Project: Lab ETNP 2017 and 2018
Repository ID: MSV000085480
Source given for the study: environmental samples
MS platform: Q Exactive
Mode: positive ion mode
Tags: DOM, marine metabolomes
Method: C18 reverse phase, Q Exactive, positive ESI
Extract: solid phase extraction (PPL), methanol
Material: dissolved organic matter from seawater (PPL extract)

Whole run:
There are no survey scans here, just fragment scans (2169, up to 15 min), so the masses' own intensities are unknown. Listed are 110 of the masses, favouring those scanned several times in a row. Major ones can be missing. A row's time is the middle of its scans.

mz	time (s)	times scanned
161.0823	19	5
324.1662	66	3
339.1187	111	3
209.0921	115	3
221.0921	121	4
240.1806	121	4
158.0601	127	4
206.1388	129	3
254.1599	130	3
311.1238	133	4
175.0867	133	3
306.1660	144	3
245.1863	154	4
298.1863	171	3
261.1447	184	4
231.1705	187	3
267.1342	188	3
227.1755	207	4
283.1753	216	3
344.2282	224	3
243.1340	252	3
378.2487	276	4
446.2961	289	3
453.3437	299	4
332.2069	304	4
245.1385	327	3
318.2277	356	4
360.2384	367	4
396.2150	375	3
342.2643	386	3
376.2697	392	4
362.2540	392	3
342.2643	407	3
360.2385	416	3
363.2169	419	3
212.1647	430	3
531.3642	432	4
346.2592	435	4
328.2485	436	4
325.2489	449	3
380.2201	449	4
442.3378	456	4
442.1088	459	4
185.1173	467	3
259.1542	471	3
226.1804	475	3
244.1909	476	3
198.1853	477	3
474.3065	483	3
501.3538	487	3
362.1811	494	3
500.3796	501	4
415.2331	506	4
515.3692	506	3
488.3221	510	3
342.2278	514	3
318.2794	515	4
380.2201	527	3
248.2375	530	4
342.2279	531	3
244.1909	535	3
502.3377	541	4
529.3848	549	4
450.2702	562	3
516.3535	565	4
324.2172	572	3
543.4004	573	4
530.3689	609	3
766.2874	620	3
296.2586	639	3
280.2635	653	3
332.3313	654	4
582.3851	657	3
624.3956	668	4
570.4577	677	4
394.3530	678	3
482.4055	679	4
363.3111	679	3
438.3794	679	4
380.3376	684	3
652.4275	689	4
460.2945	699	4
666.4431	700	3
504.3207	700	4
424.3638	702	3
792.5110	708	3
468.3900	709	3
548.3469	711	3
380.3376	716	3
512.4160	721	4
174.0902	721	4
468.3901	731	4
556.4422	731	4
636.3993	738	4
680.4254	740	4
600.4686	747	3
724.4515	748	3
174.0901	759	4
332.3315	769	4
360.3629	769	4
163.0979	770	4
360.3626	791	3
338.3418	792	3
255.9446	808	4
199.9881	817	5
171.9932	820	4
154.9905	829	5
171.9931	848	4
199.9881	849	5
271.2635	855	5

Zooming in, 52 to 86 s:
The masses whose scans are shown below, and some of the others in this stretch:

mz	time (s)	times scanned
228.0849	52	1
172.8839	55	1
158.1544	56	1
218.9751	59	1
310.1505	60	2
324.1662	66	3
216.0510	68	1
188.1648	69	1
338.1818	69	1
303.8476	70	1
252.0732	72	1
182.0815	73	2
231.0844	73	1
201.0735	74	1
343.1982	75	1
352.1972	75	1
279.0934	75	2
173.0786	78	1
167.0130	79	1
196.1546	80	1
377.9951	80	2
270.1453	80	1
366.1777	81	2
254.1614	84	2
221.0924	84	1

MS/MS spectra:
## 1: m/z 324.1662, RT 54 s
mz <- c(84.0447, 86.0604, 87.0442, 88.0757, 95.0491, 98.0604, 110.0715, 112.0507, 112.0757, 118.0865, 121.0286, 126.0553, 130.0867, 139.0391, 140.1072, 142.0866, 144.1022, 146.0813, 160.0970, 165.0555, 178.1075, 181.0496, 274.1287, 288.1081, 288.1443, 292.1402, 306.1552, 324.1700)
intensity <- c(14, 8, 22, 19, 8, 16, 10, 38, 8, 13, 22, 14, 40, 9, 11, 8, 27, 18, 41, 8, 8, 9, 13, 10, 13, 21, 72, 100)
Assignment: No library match. Candidate ion formulas, none certain: C13H26NO8+ 0.76. Assuming C13H26NO8+: assigned ions: 306.1552 C13H24NO7+, 292.1402 C12H22NO7+, 288.1443 C13H22NO6+, 274.1287 C12H20NO6+, 178.1075 C7H16NO4+, 165.0555 C9H9O3+, 160.0970 C7H14NO3+, 146.0813 C6H12NO3+, 144.1022 C7H14NO2+, 142.0866 C7H12NO2+, 140.1072 C8H14NO+, 139.0391 C7H7O3+, 130.0867 C6H12NO2+, 126.0553 C6H8NO2+, 121.0286 C7H5O2+, 118.0865 C5H12NO2+, 112.0757 C6H10NO+, 98.0604 C5H8NO+, 95.0491 C6H7O+, 88.0757 C4H10NO+, 87.0442 C4H7O2+, 86.0604 C4H8NO+, 84.0447 C4H6NO+. Mass differences fit H2O to 306.1552, CH4O to 292.1402, 2 H2O to 288.1443, C6H12O6 to 144.1022.

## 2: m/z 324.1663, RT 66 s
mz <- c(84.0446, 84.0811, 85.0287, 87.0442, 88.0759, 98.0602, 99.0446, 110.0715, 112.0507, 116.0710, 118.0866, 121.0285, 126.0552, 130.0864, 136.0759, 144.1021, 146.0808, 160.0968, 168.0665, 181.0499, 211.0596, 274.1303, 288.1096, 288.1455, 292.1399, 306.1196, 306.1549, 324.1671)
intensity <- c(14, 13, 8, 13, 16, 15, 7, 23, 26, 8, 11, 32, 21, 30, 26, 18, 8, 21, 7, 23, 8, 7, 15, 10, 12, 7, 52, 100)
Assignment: Likely formula C13H25NO8 ([M+H]+, ion C13H26NO8+).
Peaks:
  324.1671 C13H26NO8+ (precursor)
  306.1549 C13H24NO7+ (loss of H2O)
  292.1399 C12H22NO7+ (loss of CH4O)
  211.0596 C10H11O5+
  168.0665 C8H10NO3+
  160.0968 C7H14NO3+
  146.0808 C6H12NO3+
  144.1021 C7H14NO2+
  136.0759 C8H10NO+
  130.0864 C6H12NO2+
  126.0552 C6H8NO2+
  121.0285 C7H5O2+
  118.0866 C5H12NO2+
  116.0710 C5H10NO2+
  99.0446 C5H7O2+
  98.0602 C5H8NO+
  88.0759 C4H10NO+
  87.0442 C4H7O2+
  85.0287 C4H5O2+
  84.0811 C5H10N+
  84.0446 C4H6NO+

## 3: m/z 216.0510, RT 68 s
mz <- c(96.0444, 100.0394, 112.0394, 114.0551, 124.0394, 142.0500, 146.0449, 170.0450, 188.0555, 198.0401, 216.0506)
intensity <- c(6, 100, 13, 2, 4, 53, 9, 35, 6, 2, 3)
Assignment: Ion formula C8H10NO6+; adduct and structure open. Class: Carboxylic acids and derivatives.
Peaks:
  216.0506 C8H10NO6+ (precursor)
  188.0555 C7H10NO5+ (loss of CO)
  170.0450 C7H8NO4+ (loss of CH2O2)
  146.0449 C5H8NO4+ (loss of C3H2O2)
  142.0500 C6H8NO3+ (loss of C2H2O3)
  112.0394 C5H6NO2+
  100.0394 C4H6NO2+
  96.0444 C5H6NO+

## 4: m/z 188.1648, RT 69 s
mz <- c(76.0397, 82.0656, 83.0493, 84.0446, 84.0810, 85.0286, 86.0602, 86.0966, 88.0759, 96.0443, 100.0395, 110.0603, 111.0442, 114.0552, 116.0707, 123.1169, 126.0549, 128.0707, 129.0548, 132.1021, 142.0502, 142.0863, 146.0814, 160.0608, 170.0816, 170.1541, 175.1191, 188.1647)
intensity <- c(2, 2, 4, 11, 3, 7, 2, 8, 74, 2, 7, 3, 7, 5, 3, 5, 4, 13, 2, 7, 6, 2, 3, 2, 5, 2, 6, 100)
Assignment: Likely formula C10H21NO2 ([M+H]+, ion C10H22NO2+).
Peaks:
  188.1647 C10H22NO2+ (precursor)
  132.1021 C6H14NO2+ (loss of C4H8)
  123.1169 C9H15+
  116.0707 C5H10NO2+ (loss of C5H12)
  88.0759 C4H10NO+
  86.0966 C5H12N+
  85.0286 C4H5O2+
  84.0446 C4H6NO+
  83.0493 C5H7O+

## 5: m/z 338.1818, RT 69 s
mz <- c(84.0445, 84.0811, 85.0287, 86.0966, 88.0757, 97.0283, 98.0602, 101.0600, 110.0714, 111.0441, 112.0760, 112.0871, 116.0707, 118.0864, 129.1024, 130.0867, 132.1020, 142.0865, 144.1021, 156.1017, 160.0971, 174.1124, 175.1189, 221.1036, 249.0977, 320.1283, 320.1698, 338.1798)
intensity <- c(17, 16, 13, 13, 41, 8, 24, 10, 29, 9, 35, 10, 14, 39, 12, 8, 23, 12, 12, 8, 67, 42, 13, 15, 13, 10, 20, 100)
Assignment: Likely formula C14H27NO8 ([M+H]+, ion C14H28NO8+).
Peaks:
  338.1798 C14H28NO8+ (precursor)
  320.1698 C14H26NO7+ (loss of H2O)
  249.0977 C10H17O7+ (loss of C4H11NO)
  174.1124 C8H16NO3+
  160.0971 C7H14NO3+
  156.1017 C8H14NO2+
  144.1021 C7H14NO2+
  142.0865 C7H12NO2+
  132.1020 C6H14NO2+
  130.0867 C6H12NO2+
  118.0864 C5H12NO2+
  116.0707 C5H10NO2+
  112.0760 C6H10NO+
  111.0441 C6H7O2+
  101.0600 C5H9O2+
  98.0602 C5H8NO+
  97.0283 C5H5O2+
  88.0757 C4H10NO+
  86.0966 C5H12N+
  85.0287 C4H5O2+
  84.0811 C5H10N+
  84.0445 C4H6NO+

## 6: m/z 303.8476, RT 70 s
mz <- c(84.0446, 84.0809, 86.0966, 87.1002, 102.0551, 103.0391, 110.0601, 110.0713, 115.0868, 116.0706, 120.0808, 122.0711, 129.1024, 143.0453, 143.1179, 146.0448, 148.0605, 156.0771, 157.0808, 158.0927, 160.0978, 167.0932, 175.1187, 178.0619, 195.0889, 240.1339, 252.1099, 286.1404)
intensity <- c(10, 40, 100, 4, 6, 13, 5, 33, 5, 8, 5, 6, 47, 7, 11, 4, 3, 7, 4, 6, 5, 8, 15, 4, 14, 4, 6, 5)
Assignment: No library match. No formula scored well. By mass alone: 103.0391 C4H7O3+, 102.0551 C4H8NO2+, 86.0966 C5H12N+, 84.0809 C5H10N+, 84.0446 C4H6NO+. Possible markers: 86.0966 (leucine or isoleucine immonium), 84.0809 (lysine or pipecolate immonium).

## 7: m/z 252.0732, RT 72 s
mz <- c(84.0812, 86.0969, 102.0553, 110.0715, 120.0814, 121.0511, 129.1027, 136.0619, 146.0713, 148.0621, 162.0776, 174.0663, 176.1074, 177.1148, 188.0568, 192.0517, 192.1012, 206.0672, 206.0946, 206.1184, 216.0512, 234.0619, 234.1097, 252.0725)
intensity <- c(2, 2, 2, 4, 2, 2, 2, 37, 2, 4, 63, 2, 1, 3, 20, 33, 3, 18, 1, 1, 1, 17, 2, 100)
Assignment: [M+H]+ of C9H9N5O4; best candidate, uncertain: 2-(9H-purin-6-ylamino)butanedioic acid, O=C(O)CC(Nc1ncnc2[nH]cnc12)C(=O)O. Class: Carboxylic acids and derivatives.
Peaks:
  252.0725 C9H10N5O4+ (precursor)
  234.0619 C9H8N5O3+ (loss of H2O)
  206.0672 C8H8N5O2+ (loss of CH2O2)
  192.0517 C7H6N5O2+ (loss of C2H4O2)
  188.0568 C8H6N5O+ (loss of CH2O2 + H2O)
  162.0776 C7H8N5+ (loss of C2H2O4)
  148.0621 C6H6N5+
  136.0619 C5H6N5+
  110.0715 C5H8N3+
Ranked candidates for C9H9N5O4 [M+H]+:
  0.70 2-(9H-purin-6-ylamino)butanedioic acid, O=C(O)CC(Nc1ncnc2[nH]cnc12)C(=O)O
  0.30 other

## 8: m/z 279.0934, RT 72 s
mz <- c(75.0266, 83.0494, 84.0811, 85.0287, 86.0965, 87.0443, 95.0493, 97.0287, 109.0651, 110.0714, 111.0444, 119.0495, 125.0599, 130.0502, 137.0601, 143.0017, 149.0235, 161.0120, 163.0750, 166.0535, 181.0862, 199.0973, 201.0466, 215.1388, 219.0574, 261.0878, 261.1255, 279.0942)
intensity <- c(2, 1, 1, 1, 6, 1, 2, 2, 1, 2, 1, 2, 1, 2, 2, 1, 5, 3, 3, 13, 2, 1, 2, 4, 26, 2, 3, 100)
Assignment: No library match. No formula scored well. By mass alone: 95.0493 C6H7O+, 86.0965 C5H12N+. Possible markers: 86.0965 (leucine or isoleucine immonium).

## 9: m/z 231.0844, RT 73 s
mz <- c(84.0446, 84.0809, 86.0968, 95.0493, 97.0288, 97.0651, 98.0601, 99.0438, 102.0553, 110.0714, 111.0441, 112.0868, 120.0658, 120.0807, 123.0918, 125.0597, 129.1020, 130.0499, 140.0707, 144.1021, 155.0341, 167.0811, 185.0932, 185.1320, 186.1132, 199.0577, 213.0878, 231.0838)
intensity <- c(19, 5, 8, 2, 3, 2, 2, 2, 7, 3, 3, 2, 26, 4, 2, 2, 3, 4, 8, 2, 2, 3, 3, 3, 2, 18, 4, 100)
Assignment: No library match. No formula scored well. Mass differences fit CH4O to 199.0577. By mass alone: 155.0341 C7H7O4+, 140.0707 C7H10NO2+, 125.0597 C7H9O2+, 123.0918 C7H11N2+, 120.0658 C4H10NO3+, 112.0868 C5H10N3+, 110.0714 C5H8N3+, 102.0553 C4H8NO2+, 99.0438 C5H7O2+, 98.0601 C5H8NO+, 95.0493 C6H7O+, 84.0809 C5H10N+, 84.0446 C4H6NO+. Possible markers: 84.0809 (lysine or pipecolate immonium), 84.0446 (glutamate or glutamine fragment).

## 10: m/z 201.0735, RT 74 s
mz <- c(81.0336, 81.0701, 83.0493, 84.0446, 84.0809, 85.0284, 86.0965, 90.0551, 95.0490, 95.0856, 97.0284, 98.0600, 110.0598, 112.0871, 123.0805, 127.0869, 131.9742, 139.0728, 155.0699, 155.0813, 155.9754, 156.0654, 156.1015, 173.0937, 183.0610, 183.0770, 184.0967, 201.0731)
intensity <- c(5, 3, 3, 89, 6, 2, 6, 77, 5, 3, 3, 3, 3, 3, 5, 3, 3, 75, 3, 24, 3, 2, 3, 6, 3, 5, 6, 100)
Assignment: Ion formula probably C7H14NaO5+. The call may need more than this one scan.

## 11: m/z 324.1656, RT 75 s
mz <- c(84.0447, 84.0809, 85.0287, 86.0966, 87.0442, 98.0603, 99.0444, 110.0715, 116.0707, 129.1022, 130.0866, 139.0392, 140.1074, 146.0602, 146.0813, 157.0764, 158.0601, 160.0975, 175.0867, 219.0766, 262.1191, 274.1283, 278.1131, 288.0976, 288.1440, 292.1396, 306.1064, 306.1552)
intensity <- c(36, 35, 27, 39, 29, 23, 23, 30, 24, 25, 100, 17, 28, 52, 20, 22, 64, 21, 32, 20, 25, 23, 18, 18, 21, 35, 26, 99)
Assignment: Ion formula probably C13H26NO8+.
Peaks:
  306.1552 C13H24NO7+ (loss of H2O)
  292.1396 C12H22NO7+ (loss of CH4O)
  288.1440 C13H22NO6+ (loss of 2 H2O)
  274.1283 C12H20NO6+
  160.0975 C7H14NO3+
  158.0601 C10H8NO+
  146.0813 C6H12NO3+
  146.0602 C9H8NO+
  140.1074 C8H14NO+
  139.0392 C7H7O3+
  130.0866 C6H12NO2+
  116.0707 C5H10NO2+
  99.0444 C5H7O2+
  98.0603 C5H8NO+
  87.0442 C4H7O2+
  86.0966 C5H12N+
  85.0287 C4H5O2+
  84.0809 C5H10N+
  84.0447 C4H6NO+

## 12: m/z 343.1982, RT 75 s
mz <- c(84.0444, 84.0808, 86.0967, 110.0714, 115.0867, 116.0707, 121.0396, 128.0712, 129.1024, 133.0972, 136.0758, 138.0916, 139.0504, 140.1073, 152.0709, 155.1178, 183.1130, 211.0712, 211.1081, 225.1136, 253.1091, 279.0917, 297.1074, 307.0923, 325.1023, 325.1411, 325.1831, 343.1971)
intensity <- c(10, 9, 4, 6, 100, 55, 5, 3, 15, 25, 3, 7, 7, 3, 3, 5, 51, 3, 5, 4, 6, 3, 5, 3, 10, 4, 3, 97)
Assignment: Likely formula C15H26N4O5 ([M+H]+, ion C15H27N4O5+).
Peaks:
  343.1971 C15H27N4O5+ (precursor)
  225.1136 C13H13N4+
  211.1081 C10H15N2O3+
  183.1130 C9H15N2O2+
  155.1178 C8H15N2O+
  139.0504 C6H7N2O2+
  138.0916 C8H12NO+
  133.0972 C5H13N2O2+
  129.1024 C6H13N2O+
  121.0396 C6H5N2O+
  116.0707 C5H10NO2+
  115.0867 C5H11N2O+
  110.0714 C5H8N3+
  84.0808 C5H10N+
  84.0444 C4H6NO+

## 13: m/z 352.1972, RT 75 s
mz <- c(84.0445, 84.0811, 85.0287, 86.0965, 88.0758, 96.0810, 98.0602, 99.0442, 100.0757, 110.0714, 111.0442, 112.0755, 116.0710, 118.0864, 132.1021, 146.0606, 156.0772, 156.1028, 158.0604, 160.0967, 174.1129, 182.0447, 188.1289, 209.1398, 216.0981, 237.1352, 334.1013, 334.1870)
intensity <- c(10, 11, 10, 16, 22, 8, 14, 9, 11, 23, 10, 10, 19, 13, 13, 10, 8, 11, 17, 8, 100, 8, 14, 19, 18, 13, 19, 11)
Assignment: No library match. Candidate ion formulas, none certain: C15H30NO8+ 0.76. Assuming C15H30NO8+: assigned product ions: 334.1870 C15H28NO7+, 188.1289 C9H18NO3+, 182.0447 C8H8NO4+, 174.1129 C8H16NO3+, 160.0967 C7H14NO3+, 158.0604 C10H8NO+, 156.1028 C8H14NO2+, 146.0606 C9H8NO+, 132.1021 C6H14NO2+, 118.0864 C5H12NO2+, 116.0710 C5H10NO2+, 112.0755 C6H10NO+, 111.0442 C6H7O2+, 100.0757 C5H10NO+, 99.0442 C5H7O2+, 98.0602 C5H8NO+, 96.0810 C6H10N+, 88.0758 C4H10NO+, 86.0965 C5H12N+, 85.0287 C4H5O2+, 84.0811 C5H10N+, 84.0445 C4H6NO+. Mass differences fit H2O to 334.1870.

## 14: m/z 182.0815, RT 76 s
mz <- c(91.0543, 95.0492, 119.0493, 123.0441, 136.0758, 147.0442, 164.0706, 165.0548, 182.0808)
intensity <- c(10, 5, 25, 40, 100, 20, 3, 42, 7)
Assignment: [M+H]+, C9H11NO3, c1cc(O)ccc1CC(N)C(=O)O, Tyrosine [level 2]. Belongs to Organic acids and derivatives > Carboxylic acids and derivatives.
Peaks:
  182.0808 C9H12NO3+ (precursor)
  165.0548 C9H9O3+ (loss of NH3)
  147.0442 C9H7O2+ (loss of H2O + NH3)
  136.0758 C8H10NO+ (loss of CH2O2)
  123.0441 C7H7O2+ (loss of C2H5NO)
  119.0493 C8H7O+ (loss of CH5NO2)
  95.0492 C6H7O+ (loss of C3H5NO2)
  91.0543 C7H7+ (loss of C2H5NO3)

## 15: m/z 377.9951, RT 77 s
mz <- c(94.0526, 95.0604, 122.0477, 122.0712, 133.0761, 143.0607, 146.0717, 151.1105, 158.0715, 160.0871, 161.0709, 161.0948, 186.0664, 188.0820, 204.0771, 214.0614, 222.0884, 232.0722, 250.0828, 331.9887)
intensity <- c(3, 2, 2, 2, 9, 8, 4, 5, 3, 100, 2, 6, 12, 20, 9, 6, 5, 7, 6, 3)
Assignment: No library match. No formula scored well. By mass alone: 160.0871 C9H10N3+, 143.0607 C9H7N2+, 133.0761 C8H9N2+.

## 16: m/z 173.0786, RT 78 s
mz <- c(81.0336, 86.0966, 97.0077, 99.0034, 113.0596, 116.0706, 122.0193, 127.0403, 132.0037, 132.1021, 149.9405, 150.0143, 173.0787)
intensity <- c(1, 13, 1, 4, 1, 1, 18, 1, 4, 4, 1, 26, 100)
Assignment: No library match. No formula scored well.

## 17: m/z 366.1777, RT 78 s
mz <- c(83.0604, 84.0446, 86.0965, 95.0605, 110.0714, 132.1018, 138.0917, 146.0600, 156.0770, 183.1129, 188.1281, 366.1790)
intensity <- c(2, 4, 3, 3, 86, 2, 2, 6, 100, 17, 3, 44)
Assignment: Tentatively CC(C)C(NC(=O)C(N)CCC(=O)O)C(=O)NC(Cc1cnc[nH]1)C(=O)O or a related isomer (C16H25N5O6, [M+H-H2O]+).
Peaks:
  366.1790 C16H24N5O5+ (precursor)
  183.1129 C9H15N2O2+
  156.0770 C6H10N3O2+
  146.0600 C9H8NO+
  110.0714 C5H8N3+
  84.0446 C4H6NO+
Ranked candidates:
  0.41 CC(C)C(NC(=O)C(N)CCC(=O)O)C(=O)NC(Cc1cnc[nH]1)C(=O)O as [M+H-H2O]+
  0.06 CC(C)C(NC(=O)C1CCC(=O)N1)C(=O)NC(Cc1cnc[nH]1)C(=O)O as [M+H]+ (in silico)
  0.53 other

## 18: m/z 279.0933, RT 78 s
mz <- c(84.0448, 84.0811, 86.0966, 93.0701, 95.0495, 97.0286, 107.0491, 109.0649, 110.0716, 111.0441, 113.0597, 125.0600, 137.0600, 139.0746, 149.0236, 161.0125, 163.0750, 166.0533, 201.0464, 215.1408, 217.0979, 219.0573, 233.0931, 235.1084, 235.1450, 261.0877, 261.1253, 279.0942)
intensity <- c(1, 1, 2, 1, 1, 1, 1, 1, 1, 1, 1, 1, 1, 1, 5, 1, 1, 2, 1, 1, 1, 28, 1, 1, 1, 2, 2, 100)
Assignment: Ion formula probably C18H16OP+.

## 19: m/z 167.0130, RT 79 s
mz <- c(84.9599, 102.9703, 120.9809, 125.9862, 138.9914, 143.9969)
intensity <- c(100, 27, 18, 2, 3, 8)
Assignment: Likely inorganic or metal-containing ion.

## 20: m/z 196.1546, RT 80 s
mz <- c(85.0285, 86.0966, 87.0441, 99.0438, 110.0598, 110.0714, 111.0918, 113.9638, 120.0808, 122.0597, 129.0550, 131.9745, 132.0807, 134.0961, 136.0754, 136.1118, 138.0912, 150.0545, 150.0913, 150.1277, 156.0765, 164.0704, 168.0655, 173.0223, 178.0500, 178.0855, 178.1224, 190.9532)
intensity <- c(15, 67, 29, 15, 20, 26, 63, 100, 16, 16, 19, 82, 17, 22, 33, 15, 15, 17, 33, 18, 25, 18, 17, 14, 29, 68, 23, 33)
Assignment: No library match. No formula scored well. By mass alone: 111.0918 C6H11N2+, 110.0714 C5H8N3+. Possible markers: 110.0714 (histidine immonium).

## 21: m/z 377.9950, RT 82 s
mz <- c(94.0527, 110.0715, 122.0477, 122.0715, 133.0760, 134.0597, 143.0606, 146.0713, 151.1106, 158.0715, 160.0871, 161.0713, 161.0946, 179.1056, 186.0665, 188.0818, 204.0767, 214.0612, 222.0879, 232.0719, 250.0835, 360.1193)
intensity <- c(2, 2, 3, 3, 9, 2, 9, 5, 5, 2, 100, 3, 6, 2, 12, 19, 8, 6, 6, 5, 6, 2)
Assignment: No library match. No formula scored well. By mass alone: 160.0871 C9H10N3+, 143.0606 C9H7N2+, 133.0760 C8H9N2+.

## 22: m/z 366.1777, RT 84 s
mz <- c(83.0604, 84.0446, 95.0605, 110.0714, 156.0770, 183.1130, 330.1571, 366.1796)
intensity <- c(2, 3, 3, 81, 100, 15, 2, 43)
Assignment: Likely formula C16H23N5O5 ([M+H]+, ion C16H24N5O5+). Class: Carboxylic acids and derivatives.
Peaks:
  366.1796 C16H24N5O5+ (precursor)
  183.1130 C9H15N2O2+
  156.0770 C6H10N3O2+
  110.0714 C5H8N3+

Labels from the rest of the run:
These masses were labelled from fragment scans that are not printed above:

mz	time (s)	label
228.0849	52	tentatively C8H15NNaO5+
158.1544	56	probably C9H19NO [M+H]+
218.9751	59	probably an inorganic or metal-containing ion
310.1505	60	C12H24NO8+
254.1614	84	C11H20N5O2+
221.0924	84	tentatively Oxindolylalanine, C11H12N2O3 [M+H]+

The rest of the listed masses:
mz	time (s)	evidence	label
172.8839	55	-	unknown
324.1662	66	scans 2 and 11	probably C13H25NO8 [M+H]+
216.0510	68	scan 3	C8H10NO6+
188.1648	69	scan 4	probably C10H21NO2 [M+H]+
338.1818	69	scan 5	probably C14H27NO8 [M+H]+
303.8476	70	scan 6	unknown
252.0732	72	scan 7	tentatively 2-(9H-purin-6-ylamino)butanedioic acid, C9H9N5O4 [M+H]+
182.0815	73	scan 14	putatively Tyrosine, C9H11NO3 [M+H]+
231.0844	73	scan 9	unknown
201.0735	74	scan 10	tentatively C7H14NaO5+
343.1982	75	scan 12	probably C15H26N4O5 [M+H]+
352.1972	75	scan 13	unknown
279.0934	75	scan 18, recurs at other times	tentatively C18H16OP+ (perhaps background, or a peak's tail)
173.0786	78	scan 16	unknown
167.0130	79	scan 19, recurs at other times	probably an inorganic or metal-containing ion (perhaps background, or a peak's tail)
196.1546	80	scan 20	unknown
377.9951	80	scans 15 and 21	unknown
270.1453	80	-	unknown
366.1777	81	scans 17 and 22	tentatively CC(C)C(NC(=O)C(N)CCC(=O)O)C(=O)NC(Cc1cnc[nH]1)C(=O)O or an isomer, C16H25N5O6 [M+H-H2O]+